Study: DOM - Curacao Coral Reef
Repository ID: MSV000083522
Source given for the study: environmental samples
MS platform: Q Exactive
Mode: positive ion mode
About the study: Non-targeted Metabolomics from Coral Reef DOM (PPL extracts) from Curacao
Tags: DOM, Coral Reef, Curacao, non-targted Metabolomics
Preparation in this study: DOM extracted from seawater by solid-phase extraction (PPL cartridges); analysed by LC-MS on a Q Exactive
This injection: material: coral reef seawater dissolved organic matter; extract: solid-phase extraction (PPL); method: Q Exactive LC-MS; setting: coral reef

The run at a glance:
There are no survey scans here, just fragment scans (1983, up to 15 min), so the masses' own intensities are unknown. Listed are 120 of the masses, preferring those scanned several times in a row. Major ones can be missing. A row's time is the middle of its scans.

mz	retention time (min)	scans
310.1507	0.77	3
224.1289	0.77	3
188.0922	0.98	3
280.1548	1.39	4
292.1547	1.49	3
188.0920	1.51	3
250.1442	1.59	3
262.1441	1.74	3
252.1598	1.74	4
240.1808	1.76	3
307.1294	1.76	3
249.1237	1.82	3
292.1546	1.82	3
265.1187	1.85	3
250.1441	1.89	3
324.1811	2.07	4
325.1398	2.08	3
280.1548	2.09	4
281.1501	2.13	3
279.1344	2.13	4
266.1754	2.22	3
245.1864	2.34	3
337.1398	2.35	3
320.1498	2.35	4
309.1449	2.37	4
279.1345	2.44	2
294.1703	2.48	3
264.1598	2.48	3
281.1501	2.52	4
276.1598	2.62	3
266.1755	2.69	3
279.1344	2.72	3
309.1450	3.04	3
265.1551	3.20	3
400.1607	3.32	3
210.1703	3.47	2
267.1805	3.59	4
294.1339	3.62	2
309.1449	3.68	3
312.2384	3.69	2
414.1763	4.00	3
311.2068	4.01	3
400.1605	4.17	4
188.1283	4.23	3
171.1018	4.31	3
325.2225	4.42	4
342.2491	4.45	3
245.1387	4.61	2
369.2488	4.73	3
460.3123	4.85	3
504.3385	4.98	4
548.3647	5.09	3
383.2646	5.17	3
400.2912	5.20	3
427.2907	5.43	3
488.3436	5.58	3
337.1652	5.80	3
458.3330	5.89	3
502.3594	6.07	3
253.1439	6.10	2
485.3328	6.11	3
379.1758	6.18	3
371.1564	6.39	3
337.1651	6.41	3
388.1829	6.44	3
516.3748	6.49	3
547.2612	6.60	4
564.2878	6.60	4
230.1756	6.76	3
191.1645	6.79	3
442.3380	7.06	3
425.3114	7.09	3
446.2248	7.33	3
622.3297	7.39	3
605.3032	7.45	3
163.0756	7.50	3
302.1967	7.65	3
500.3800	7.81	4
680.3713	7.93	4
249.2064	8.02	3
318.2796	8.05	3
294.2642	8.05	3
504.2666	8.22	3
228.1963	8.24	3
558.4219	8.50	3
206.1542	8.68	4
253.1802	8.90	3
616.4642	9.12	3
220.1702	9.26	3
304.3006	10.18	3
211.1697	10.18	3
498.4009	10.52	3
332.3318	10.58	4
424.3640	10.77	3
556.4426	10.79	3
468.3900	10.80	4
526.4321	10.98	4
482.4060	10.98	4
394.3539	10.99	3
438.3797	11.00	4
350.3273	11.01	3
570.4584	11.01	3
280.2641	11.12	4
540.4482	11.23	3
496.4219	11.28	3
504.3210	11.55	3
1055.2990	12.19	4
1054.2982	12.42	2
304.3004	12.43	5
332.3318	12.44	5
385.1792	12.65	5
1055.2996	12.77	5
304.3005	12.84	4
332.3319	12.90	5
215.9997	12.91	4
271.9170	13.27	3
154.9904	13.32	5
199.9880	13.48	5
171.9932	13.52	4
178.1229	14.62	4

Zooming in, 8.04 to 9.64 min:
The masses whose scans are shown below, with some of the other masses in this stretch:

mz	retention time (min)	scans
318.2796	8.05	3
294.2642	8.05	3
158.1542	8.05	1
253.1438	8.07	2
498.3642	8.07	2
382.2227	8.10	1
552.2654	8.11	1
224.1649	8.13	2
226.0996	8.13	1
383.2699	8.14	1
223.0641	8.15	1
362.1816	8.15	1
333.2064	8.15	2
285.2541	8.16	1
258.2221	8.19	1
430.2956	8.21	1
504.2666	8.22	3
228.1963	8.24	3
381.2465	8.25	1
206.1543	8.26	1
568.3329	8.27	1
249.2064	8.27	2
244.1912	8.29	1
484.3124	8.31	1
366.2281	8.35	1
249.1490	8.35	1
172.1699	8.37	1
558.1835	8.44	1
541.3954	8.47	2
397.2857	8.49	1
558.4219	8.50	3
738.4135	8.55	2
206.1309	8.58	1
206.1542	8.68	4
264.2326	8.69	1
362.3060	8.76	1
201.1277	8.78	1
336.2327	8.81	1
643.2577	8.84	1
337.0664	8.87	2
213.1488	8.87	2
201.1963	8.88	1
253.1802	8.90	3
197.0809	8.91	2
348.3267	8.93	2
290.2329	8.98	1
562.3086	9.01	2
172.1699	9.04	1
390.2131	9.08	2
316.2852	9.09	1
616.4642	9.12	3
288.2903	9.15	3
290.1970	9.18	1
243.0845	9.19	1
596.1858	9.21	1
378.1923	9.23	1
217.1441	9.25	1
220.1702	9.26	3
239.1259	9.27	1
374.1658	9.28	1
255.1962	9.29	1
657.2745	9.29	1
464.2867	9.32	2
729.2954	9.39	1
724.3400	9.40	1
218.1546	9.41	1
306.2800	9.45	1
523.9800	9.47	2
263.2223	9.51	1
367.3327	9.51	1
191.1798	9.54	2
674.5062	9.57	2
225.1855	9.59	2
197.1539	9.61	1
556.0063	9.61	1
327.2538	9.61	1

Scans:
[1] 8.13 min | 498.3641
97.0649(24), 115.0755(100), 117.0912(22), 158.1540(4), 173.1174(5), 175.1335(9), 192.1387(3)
Likely formula C24H48O9 ([M+NH4]+, ion C24H52NO9+).
Peak assignments:
  175.1335 C9H19O3+
  173.1174 C9H17O3+
  117.0912 C6H13O2+
  115.0755 C6H11O2+
  97.0649 C6H9O+

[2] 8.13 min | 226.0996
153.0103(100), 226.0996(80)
Ion formula C12H17ClNO+; adduct and structure open. Class: Benzene and substituted derivatives.
Peak assignments:
  226.0996 C12H17ClNO+ precursor
  153.0103 C8H6ClO+ (C4H11N lost)

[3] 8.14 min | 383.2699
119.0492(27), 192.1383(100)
Ion formula C24H35N2O2+; adduct and structure open.
Peak assignments:
  192.1383 C12H18NO+
  119.0492 C8H7O+

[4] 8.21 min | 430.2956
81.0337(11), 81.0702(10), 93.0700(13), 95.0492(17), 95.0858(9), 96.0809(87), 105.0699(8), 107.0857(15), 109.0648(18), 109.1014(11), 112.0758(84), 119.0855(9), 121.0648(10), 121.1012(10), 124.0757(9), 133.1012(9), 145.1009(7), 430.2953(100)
Ion formula C26H40NO4+; adduct and structure open.
Peak assignments:
  430.2953 C26H40NO4+ precursor
  145.1009 C11H13+
  133.1012 C10H13+
  124.0757 C7H10NO+
  121.1012 C9H13+
  121.0648 C8H9O+
  119.0855 C9H11+
  112.0758 C6H10NO+
  109.1014 C8H13+
  109.0648 C7H9O+
  107.0857 C8H11+
  105.0699 C8H9+
  96.0809 C6H10N+
  95.0858 C7H11+
  95.0492 C6H7O+
  93.0700 C7H9+
  81.0702 C6H9+
  81.0337 C5H5O+

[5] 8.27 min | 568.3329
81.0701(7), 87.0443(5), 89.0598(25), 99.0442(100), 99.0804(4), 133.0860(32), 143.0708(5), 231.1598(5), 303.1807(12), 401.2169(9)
Likely formula C26H46O12 ([M+NH4]+, ion C26H50NO12+). Class: Carboxylic acids and derivatives.
Peak assignments:
  303.1807 C15H27O6+
  231.1598 C12H23O4+
  143.0708 C7H11O3+
  133.0860 C6H13O3+
  99.0804 C6H11O+
  99.0442 C5H7O2+
  89.0598 C4H9O2+
  87.0443 C4H7O2+
  81.0701 C6H9+

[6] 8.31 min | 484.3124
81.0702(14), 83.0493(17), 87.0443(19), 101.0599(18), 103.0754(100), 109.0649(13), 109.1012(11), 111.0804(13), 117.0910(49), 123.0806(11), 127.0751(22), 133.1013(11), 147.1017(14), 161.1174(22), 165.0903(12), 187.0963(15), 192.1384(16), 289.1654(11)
Best ion formula, uncertain: C22H46NO10+.
Structure candidates for C22H42O10 [M+NH4]+, most likely first:
  0.13 C#CCOCCOCCOCCOCCOCCOCCOCCOCCOCCOC
  0.87 something else
Peak assignments:
  192.1384 C12H18NO+
  187.0963 C9H15O4+
  165.0903 C10H13O2+
  161.1174 C8H17O3+
  147.1017 C7H15O3+
  133.1013 C10H13+
  127.0751 C7H11O2+
  123.0806 C8H11O+
  117.0910 C6H13O2+
  111.0804 C7H11O+
  109.1012 C8H13+
  109.0649 C7H9O+
  103.0754 C5H11O2+
  101.0599 C5H9O2+
  87.0443 C4H7O2+
  83.0493 C5H7O+
  81.0702 C6H9+

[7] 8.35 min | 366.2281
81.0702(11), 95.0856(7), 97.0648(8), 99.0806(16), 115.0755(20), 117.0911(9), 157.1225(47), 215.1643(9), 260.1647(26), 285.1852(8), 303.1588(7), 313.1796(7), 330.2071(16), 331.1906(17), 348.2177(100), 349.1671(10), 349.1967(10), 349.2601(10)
Ion formula C20H32NO5+; adduct and structure open.
Peak assignments:
  348.2177 C20H30NO4+ (H2O lost)
  331.1906 C20H27O4+ (H2O + NH3 lost)
  330.2071 C20H28NO3+ (2 H2O lost)
  313.1796 C20H25O3+ (2 H2O + NH3 lost)
  303.1588 C18H23O4+
  285.1852 C19H25O2+
  260.1647 C16H22NO2+
  215.1643 C12H23O3+
  157.1225 C9H17O2+
  117.0911 C6H13O2+
  115.0755 C6H11O2+
  99.0806 C6H11O+
  97.0648 C6H9O+
  95.0856 C7H11+
  81.0702 C6H9+

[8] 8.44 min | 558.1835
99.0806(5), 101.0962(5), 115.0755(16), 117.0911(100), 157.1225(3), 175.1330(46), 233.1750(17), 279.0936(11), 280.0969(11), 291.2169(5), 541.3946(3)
Fragments with one fitting formula: 117.0911 C6H13O2+, 115.0755 C6H11O2+, 99.0806 C6H11O+.

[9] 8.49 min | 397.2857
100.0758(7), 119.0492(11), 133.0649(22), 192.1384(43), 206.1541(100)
Ion C25H37N2O2+; neutral C25H36N2O2, RDBE 9; structure open.
Peak assignments:
  206.1541 C13H20NO+
  192.1384 C12H18NO+
  133.0649 C9H9O+
  119.0492 C8H7O+
  100.0758 C5H10NO+

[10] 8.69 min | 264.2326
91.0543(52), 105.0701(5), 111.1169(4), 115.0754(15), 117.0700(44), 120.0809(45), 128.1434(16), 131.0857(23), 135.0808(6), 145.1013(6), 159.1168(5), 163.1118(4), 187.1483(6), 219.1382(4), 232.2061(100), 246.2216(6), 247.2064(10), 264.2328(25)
Likely formula C17H29NO ([M+H]+, ion C17H30NO+). Class: Benzene and substituted derivatives.
Peak assignments:
  264.2328 C17H30NO+ precursor
  247.2064 C17H27O+ (NH3 lost)
  246.2216 C17H28N+ (H2O lost)
  232.2061 C16H26N+ (CH4O lost)
  187.1483 C14H19+
  163.1118 C11H15O+
  145.1013 C11H13+
  135.0808 C9H11O+
  131.0857 C10H11+
  128.1434 C8H18N+
  120.0809 C8H10N+
  117.0700 C9H9+
  111.1169 C8H15+
  105.0701 C8H9+
  91.0543 C7H7+

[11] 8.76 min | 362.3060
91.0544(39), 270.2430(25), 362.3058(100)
Ion formula C23H40NO2+; adduct and structure open.
Peak assignments:
  362.3058 C23H40NO2+ precursor
  270.2430 C16H32NO2+ (C7H8 lost)
  91.0544 C7H7+

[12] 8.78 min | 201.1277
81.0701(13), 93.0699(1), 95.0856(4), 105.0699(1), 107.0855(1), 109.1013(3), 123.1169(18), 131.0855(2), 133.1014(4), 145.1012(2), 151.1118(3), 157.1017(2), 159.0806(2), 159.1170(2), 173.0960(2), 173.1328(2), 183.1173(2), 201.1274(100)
Ion formula C14H17O+; adduct and structure open.
Peak assignments:
  201.1274 C14H17O+ precursor
  183.1173 C14H15+ (H2O lost)
  173.1328 C13H17+ (CO lost)
  173.0960 C12H13O+ (C2H4 lost)
  159.1170 C12H15+ (C2H2O lost)
  159.0806 C11H11O+ (C3H6 lost)
  157.1017 C12H13+ (C2H4O lost)
  151.1118 C10H15O+ (C4H2 lost)
  145.1012 C11H13+ (C3H4O lost)
  133.1014 C10H13+ (C4H4O lost)
  131.0855 C10H11+ (C4H6O lost)
  109.1013 C8H13+ (C6H4O lost)
  107.0855 C8H11+ (C6H6O lost)
  105.0699 C8H9+ (C6H8O lost)
  95.0856 C7H11+
  93.0699 C7H9+
  81.0701 C6H9+

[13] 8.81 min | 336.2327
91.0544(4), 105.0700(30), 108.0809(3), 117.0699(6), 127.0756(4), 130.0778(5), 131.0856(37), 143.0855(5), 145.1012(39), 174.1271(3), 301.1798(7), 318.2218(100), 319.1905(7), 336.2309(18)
Likely formula C23H29NO ([M+H]+, ion C23H30NO+).
Peak assignments:
  336.2309 C23H30NO+ precursor
  318.2218 C23H28N+ (H2O lost)
  145.1012 C11H13+
  143.0855 C11H11+
  131.0856 C10H11+
  117.0699 C9H9+
  105.0700 C8H9+

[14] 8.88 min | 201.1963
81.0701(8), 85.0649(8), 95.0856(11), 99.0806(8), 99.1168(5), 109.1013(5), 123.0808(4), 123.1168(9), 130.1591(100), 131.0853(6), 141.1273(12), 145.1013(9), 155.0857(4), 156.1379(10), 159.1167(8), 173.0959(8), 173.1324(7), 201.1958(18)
Likely formula C11H24N2O ([M+H]+, ion C11H25N2O+).
Peak assignments:
  201.1958 C11H25N2O+ precursor
  156.1379 C9H18NO+ (C2H7N lost)
  141.1273 C9H17O+ (C2H8N2 lost)
  130.1591 C8H20N+ (C3H5NO lost)
  123.1168 C9H15+
  109.1013 C8H13+
  99.1168 C7H15+
  99.0806 C6H11O+
  95.0856 C7H11+
  85.0649 C5H9O+
  81.0701 C6H9+

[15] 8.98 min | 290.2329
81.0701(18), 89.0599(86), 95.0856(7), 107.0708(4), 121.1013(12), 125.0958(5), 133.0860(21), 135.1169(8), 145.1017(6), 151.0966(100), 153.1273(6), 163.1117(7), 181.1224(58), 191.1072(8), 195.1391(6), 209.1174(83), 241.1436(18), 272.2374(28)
Best ion formula, uncertain: C15H32NO4+.
Peak assignments:
  195.1391 C12H19O2+
  153.1273 C10H17O+
  151.0966 C6H15O4+
  145.1017 C11H13+
  135.1169 C10H15+
  125.0958 C8H13O+
  121.1013 C9H13+
  107.0708 C4H11O3+
  95.0856 C7H11+
  81.0701 C6H9+

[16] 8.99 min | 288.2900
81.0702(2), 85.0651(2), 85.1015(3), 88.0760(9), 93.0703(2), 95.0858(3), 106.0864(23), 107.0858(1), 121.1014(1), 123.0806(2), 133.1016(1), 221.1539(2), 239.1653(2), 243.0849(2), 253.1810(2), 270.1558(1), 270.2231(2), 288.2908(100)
Ion formula C17H38NO2+; adduct and structure open.
Peak assignments:
  288.2908 C17H38NO2+ precursor
  121.1014 C9H13+
  107.0858 C8H11+
  95.0858 C7H11+
  93.0703 C7H9+
  85.1015 C6H13+
  85.0651 C5H9O+
  81.0702 C6H9+

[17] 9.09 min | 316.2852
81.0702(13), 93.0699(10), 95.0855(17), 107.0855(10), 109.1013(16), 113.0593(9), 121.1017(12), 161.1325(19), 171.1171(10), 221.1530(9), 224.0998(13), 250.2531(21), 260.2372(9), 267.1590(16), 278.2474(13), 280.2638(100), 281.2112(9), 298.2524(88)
Ion formula C18H38NO3+; adduct and structure open. Class: Fatty Acyls.
Peak assignments:
  280.2638 C18H34NO+ (2 H2O lost)
  250.2531 C17H32N+
  161.1325 C12H17+
  121.1017 C9H13+
  113.0593 C6H9O2+
  109.1013 C8H13+
  107.0855 C8H11+
  95.0855 C7H11+
  93.0699 C7H9+
  81.0702 C6H9+

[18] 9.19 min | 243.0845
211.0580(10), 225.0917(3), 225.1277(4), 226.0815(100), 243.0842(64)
Likely formula C15H14OS ([M+H]+, ion C15H15OS+).
Structure candidates for C15H14OS [M+H]+, most likely first:
  0.10 9,9-dimethylthioxanthene 10-oxide, CC1(C)c2ccccc2S(=O)c2ccccc21
  0.07 2,7-dimethyl-9H-thioxanthene 10-oxide, Cc1ccc2c(c1)Cc1cc(C)ccc1S2=O
  0.04 2-ethyl-8-methyldibenzothiophene 5-oxide, CCc1ccc2c(c1)-c1cc(C)ccc1S2=O
  0.04 1,2-dimethyl-9H-thioxanthene 10-oxide, Cc1ccc2c(c1C)Cc1ccccc1S2=O
  0.75 something else
Peak assignments:
  243.0842 C15H15OS+ precursor
  226.0815 C15H14S+•
  211.0580 C14H11S+ (CH4O lost)

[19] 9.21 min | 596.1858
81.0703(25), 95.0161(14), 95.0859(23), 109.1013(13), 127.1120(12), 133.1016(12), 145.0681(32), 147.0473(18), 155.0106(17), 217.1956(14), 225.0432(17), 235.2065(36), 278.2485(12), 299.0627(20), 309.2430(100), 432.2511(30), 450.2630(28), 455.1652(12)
Neutral losses: C2H8NO4P to 455.1652. Fragments with one fitting formula: 133.1016 C10H13+, 127.1120 C8H15O+, 109.1013 C8H13+, 95.0859 C7H11+, 81.0703 C6H9+.

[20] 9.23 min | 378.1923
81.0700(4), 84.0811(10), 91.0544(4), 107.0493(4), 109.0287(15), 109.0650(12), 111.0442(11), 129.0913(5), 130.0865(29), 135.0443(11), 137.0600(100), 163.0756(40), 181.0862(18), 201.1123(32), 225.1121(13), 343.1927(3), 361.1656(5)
Ion formula C20H28NO6+; adduct and structure open. Class: Organooxygen compounds.
Peak assignments:
  361.1656 C20H25O6+ (NH3 lost)
  225.1121 C12H17O4+
  201.1123 C10H17O4+
  181.0862 C10H13O3+
  163.0756 C10H11O2+
  137.0600 C8H9O2+
  135.0443 C8H7O2+
  129.0913 C7H13O2+
  111.0442 C6H7O2+
  109.0650 C7H9O+
  109.0287 C6H5O2+
  91.0544 C7H7+

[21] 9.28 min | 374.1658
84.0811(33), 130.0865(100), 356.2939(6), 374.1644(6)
Fragments with one fitting formula: 130.0865 C6H12NO2+, 84.0811 C5H10N+. Possible markers: 84.0811 (lysine or pipecolate immonium). Ranked ion formulas (unconfirmed): C13H28NO11+, score 0.75.

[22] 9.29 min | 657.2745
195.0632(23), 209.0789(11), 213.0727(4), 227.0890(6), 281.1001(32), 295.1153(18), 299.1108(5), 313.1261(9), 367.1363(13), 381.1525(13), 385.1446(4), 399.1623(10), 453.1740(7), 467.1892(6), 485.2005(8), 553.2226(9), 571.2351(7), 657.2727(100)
Likely formula C29H46O15 ([M+Na]+, ion C29H46NaO15+). Class: Carboxylic acids and derivatives.
Peak assignments:
  657.2727 C29H46NaO15+ precursor
  571.2351 C25H40NaO13+ (C4H6O2 lost)
  485.2005 C21H34NaO11+
  467.1892 C21H32NaO10+
  453.1740 C20H30NaO10+
  399.1623 C17H28NaO9+
  381.1525 C17H26NaO8+
  367.1363 C16H24NaO8+
  313.1261 C13H22NaO7+
  299.1108 C12H20NaO7+
  295.1153 C13H20NaO6+
  281.1001 C12H18NaO6+
  227.0890 C9H16NaO5+
  213.0727 C8H14NaO5+
  209.0789 C9H14NaO4+
  195.0632 C8H12NaO4+

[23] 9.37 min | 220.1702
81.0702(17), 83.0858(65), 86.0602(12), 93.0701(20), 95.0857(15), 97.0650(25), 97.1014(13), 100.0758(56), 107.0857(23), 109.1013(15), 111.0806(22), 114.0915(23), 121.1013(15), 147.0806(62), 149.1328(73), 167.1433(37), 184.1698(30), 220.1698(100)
Ion formula C14H22NO+; adduct and structure open.
Peak assignments:
  220.1698 C14H22NO+ precursor
  167.1433 C11H19O+ (C3H3N lost)
  149.1328 C11H17+ (C3H5NO lost)
  147.0806 C10H11O+ (C4H11N lost)
  121.1013 C9H13+ (C5H9NO lost)
  114.0915 C6H12NO+
  111.0806 C7H11O+
  109.1013 C8H13+
  107.0857 C8H11+
  100.0758 C5H10NO+
  97.1014 C7H13+
  97.0650 C6H9O+
  95.0857 C7H11+
  93.0701 C7H9+
  86.0602 C4H8NO+
  83.0858 C6H11+
  81.0702 C6H9+

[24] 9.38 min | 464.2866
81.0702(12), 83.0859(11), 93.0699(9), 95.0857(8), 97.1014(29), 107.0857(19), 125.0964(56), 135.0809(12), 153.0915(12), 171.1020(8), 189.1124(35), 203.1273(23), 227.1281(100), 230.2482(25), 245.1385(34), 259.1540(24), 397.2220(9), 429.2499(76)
Ion formula C22H42NO9+; adduct and structure open.
Peak assignments:
  429.2499 C22H37O8+ (H2O + NH3 lost)
  397.2220 C21H33O7+
  259.1540 C13H23O5+
  245.1385 C12H21O5+
  230.2482 C14H32NO+
  227.1281 C12H19O4+
  203.1273 C10H19O4+
  189.1124 C9H17O4+
  171.1020 C9H15O3+
  153.0915 C9H13O2+
  135.0809 C9H11O+
  125.0964 C8H13O+
  107.0857 C8H11+
  97.1014 C7H13+
  95.0857 C7H11+
  93.0699 C7H9+
  83.0859 C6H11+
  81.0702 C6H9+

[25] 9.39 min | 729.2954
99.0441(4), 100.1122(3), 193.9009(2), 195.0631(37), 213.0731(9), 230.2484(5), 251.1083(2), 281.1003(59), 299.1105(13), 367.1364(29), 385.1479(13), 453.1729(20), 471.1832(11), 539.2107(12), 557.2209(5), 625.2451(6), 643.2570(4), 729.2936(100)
Likely formula C32H50O17 ([M+Na]+, ion C32H50NaO17+). Class: Carboxylic acids and derivatives.
Structure candidates for C32H50O17 [M+Na]+, most likely first:
  0.23 CC(O)CC(=O)OC(C)CC(=O)OC(C)CC(=O)OC(C)CC(=O)OC(C)CC(=O)OC(C)CC(=O)OC(C)CC(=O)OC(C)CC(=O)O (in silico)
  0.77 something else
Peak assignments:
  729.2936 C32H50NaO17+ precursor
  643.2570 C28H44NaO15+ (C4H6O2 lost)
  557.2209 C24H38NaO13+
  539.2107 C24H36NaO12+
  471.1832 C20H32NaO11+
  453.1729 C20H30NaO10+
  385.1479 C16H26NaO9+
  367.1364 C16H24NaO8+
  299.1105 C12H20NaO7+
  281.1003 C12H18NaO6+
  213.0731 C8H14NaO5+
  195.0631 C8H12NaO4+
  99.0441 C5H7O2+

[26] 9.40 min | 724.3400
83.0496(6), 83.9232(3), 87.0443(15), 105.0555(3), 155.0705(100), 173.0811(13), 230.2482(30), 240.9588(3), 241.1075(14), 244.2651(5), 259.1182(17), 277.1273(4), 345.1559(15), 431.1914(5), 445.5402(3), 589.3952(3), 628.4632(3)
Comes out with scan 25, and the two masses fit one molecule, C32H50O17, as [M+Na]+ there and [M+NH4]+ here. The ion is then C32H54NO17+.
Peak assignments:
  431.1914 C20H31O10+
  259.1182 C12H19O6+
  241.1075 C12H17O5+
  230.2482 C14H32NO+
  173.0811 C8H13O4+
  155.0705 C8H11O3+
  87.0443 C4H7O2+
  83.0496 C5H7O+

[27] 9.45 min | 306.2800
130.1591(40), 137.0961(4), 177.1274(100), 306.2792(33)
Likely formula C20H35NO ([M+H]+, ion C20H36NO+).
Structure candidates for C20H35NO [M+H]+, most likely first:
  0.34 2-tert-butyl-6-[(dibutylamino)methyl]-4-methylphenol, CCCCN(CCCC)Cc1cc(C)cc(C(C)(C)C)c1O
  0.04 2-tert-butyl-4-[(dibutylamino)methyl]-6-methylphenol, CCCCN(CCCC)Cc1cc(C)c(O)c(C(C)(C)C)c1
  0.62 something else
Peak assignments:
  306.2792 C20H36NO+ precursor
  177.1274 C12H17O+
  130.1591 C8H20N+

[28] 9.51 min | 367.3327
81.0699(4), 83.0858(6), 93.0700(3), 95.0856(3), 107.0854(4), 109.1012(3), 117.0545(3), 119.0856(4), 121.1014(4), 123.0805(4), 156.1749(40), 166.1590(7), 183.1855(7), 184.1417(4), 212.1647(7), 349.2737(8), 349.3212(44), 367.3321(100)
Ion formula C22H43N2O2+; adduct and structure open.
Peak assignments:
  367.3321 C22H43N2O2+ precursor
  349.3212 C22H41N2O+ (H2O lost)
  212.1647 C12H22NO2+
  183.1855 C11H23N2+
  166.1590 C11H20N+
  156.1749 C10H22N+
  123.0805 C8H11O+
  121.1014 C9H13+
  119.0856 C9H11+
  109.1012 C8H13+
  107.0854 C8H11+
  95.0856 C7H11+
  93.0700 C7H9+
  83.0858 C6H11+
  81.0699 C6H9+

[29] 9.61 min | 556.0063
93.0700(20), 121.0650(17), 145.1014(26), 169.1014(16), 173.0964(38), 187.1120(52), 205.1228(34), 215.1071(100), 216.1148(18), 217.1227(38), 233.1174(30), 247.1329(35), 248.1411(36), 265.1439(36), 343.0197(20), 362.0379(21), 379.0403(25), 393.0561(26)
Fragments with one fitting formula: 169.1014 C13H13+, 145.1014 C11H13+, 121.0650 C8H9O+, 93.0700 C7H9+.

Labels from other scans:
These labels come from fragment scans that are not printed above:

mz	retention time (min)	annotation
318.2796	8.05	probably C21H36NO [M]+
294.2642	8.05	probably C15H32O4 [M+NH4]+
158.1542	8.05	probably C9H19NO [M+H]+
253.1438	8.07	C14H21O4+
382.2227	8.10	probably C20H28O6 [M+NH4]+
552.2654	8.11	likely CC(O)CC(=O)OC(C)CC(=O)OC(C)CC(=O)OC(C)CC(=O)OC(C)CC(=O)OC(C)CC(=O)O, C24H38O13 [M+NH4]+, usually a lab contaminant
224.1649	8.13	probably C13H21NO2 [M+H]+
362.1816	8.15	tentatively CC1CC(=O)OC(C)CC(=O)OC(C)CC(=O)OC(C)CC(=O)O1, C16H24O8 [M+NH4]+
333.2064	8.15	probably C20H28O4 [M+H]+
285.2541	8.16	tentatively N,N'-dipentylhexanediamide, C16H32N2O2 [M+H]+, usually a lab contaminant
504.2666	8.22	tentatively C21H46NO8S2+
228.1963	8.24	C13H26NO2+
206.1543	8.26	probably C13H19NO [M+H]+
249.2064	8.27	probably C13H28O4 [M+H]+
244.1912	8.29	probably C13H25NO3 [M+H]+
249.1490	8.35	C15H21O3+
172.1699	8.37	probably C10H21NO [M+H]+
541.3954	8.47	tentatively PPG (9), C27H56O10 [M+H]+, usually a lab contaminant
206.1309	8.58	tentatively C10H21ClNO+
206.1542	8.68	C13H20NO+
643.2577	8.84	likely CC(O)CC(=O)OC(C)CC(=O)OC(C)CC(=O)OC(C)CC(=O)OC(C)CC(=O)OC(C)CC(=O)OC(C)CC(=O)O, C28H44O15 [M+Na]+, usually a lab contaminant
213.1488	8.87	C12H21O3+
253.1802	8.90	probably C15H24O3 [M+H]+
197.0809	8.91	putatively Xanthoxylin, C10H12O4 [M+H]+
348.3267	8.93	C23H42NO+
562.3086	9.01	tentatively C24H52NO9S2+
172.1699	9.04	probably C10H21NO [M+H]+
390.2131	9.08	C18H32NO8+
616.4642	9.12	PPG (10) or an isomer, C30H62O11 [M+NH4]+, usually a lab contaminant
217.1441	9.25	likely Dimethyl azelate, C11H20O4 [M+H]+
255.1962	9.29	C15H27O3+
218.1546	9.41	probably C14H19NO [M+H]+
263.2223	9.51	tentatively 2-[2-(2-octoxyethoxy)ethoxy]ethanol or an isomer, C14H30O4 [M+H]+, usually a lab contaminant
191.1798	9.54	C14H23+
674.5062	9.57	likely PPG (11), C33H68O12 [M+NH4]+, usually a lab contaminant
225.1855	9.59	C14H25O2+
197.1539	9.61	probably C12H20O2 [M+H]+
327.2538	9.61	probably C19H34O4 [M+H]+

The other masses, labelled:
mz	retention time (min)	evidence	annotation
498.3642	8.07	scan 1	probably C24H48O9 [M+NH4]+
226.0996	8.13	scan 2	C12H17ClNO+
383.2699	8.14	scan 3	C24H35N2O2+
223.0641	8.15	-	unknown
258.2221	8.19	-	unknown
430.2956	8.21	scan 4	C26H40NO4+
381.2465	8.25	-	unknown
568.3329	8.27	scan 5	probably C26H46O12 [M+NH4]+
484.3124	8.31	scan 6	tentatively C22H46NO10+
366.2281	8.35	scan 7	C20H32NO5+
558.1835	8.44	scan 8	unknown
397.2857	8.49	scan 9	C25H37N2O2+
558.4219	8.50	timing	probably [M+NH4]+ of the molecule that gives 541.3954 (tentatively PPG (9)), usually a lab contaminant
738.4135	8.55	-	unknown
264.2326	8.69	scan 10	probably C17H29NO [M+H]+
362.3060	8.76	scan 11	C23H40NO2+
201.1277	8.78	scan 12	C14H17O+
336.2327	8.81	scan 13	probably C23H29NO [M+H]+
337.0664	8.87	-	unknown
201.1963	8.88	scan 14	probably C11H24N2O [M+H]+
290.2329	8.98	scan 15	tentatively C15H32NO4+
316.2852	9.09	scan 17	C18H38NO3+
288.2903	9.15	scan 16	C17H38NO2+
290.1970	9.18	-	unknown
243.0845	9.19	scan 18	probably C15H14OS [M+H]+
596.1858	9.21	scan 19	unknown
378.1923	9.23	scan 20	C20H28NO6+
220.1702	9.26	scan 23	C14H22NO+
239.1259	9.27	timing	probably [M+Na]+ of the molecule that gives 217.1441 (likely Dimethyl azelate)
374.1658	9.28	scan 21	unknown
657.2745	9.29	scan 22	probably C29H46O15 [M+Na]+
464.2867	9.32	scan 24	C22H42NO9+
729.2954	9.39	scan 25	probably C32H50O17 [M+Na]+
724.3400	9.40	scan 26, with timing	probably [M+NH4]+ of the molecule that gives 729.2954 (C32H50O17)
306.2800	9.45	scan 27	probably C20H35NO [M+H]+
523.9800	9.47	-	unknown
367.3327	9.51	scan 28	C22H43N2O2+
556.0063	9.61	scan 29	unknown

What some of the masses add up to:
- At 8.47 min, 2 masses probably come from one molecule, tentatively PPG (9) (C27H56O10), usually a lab contaminant: 541.3954 [M+H]+ and 558.4219 [M+NH4]+.
- At 9.25 min, 2 masses probably come from one molecule, likely Dimethyl azelate (C11H20O4): 217.1441 [M+H]+ and 239.1259 [M+Na]+.
- At 9.39 min, 2 masses probably come from one molecule, C32H50O17: 729.2954 [M+Na]+ and 724.3400 [M+NH4]+.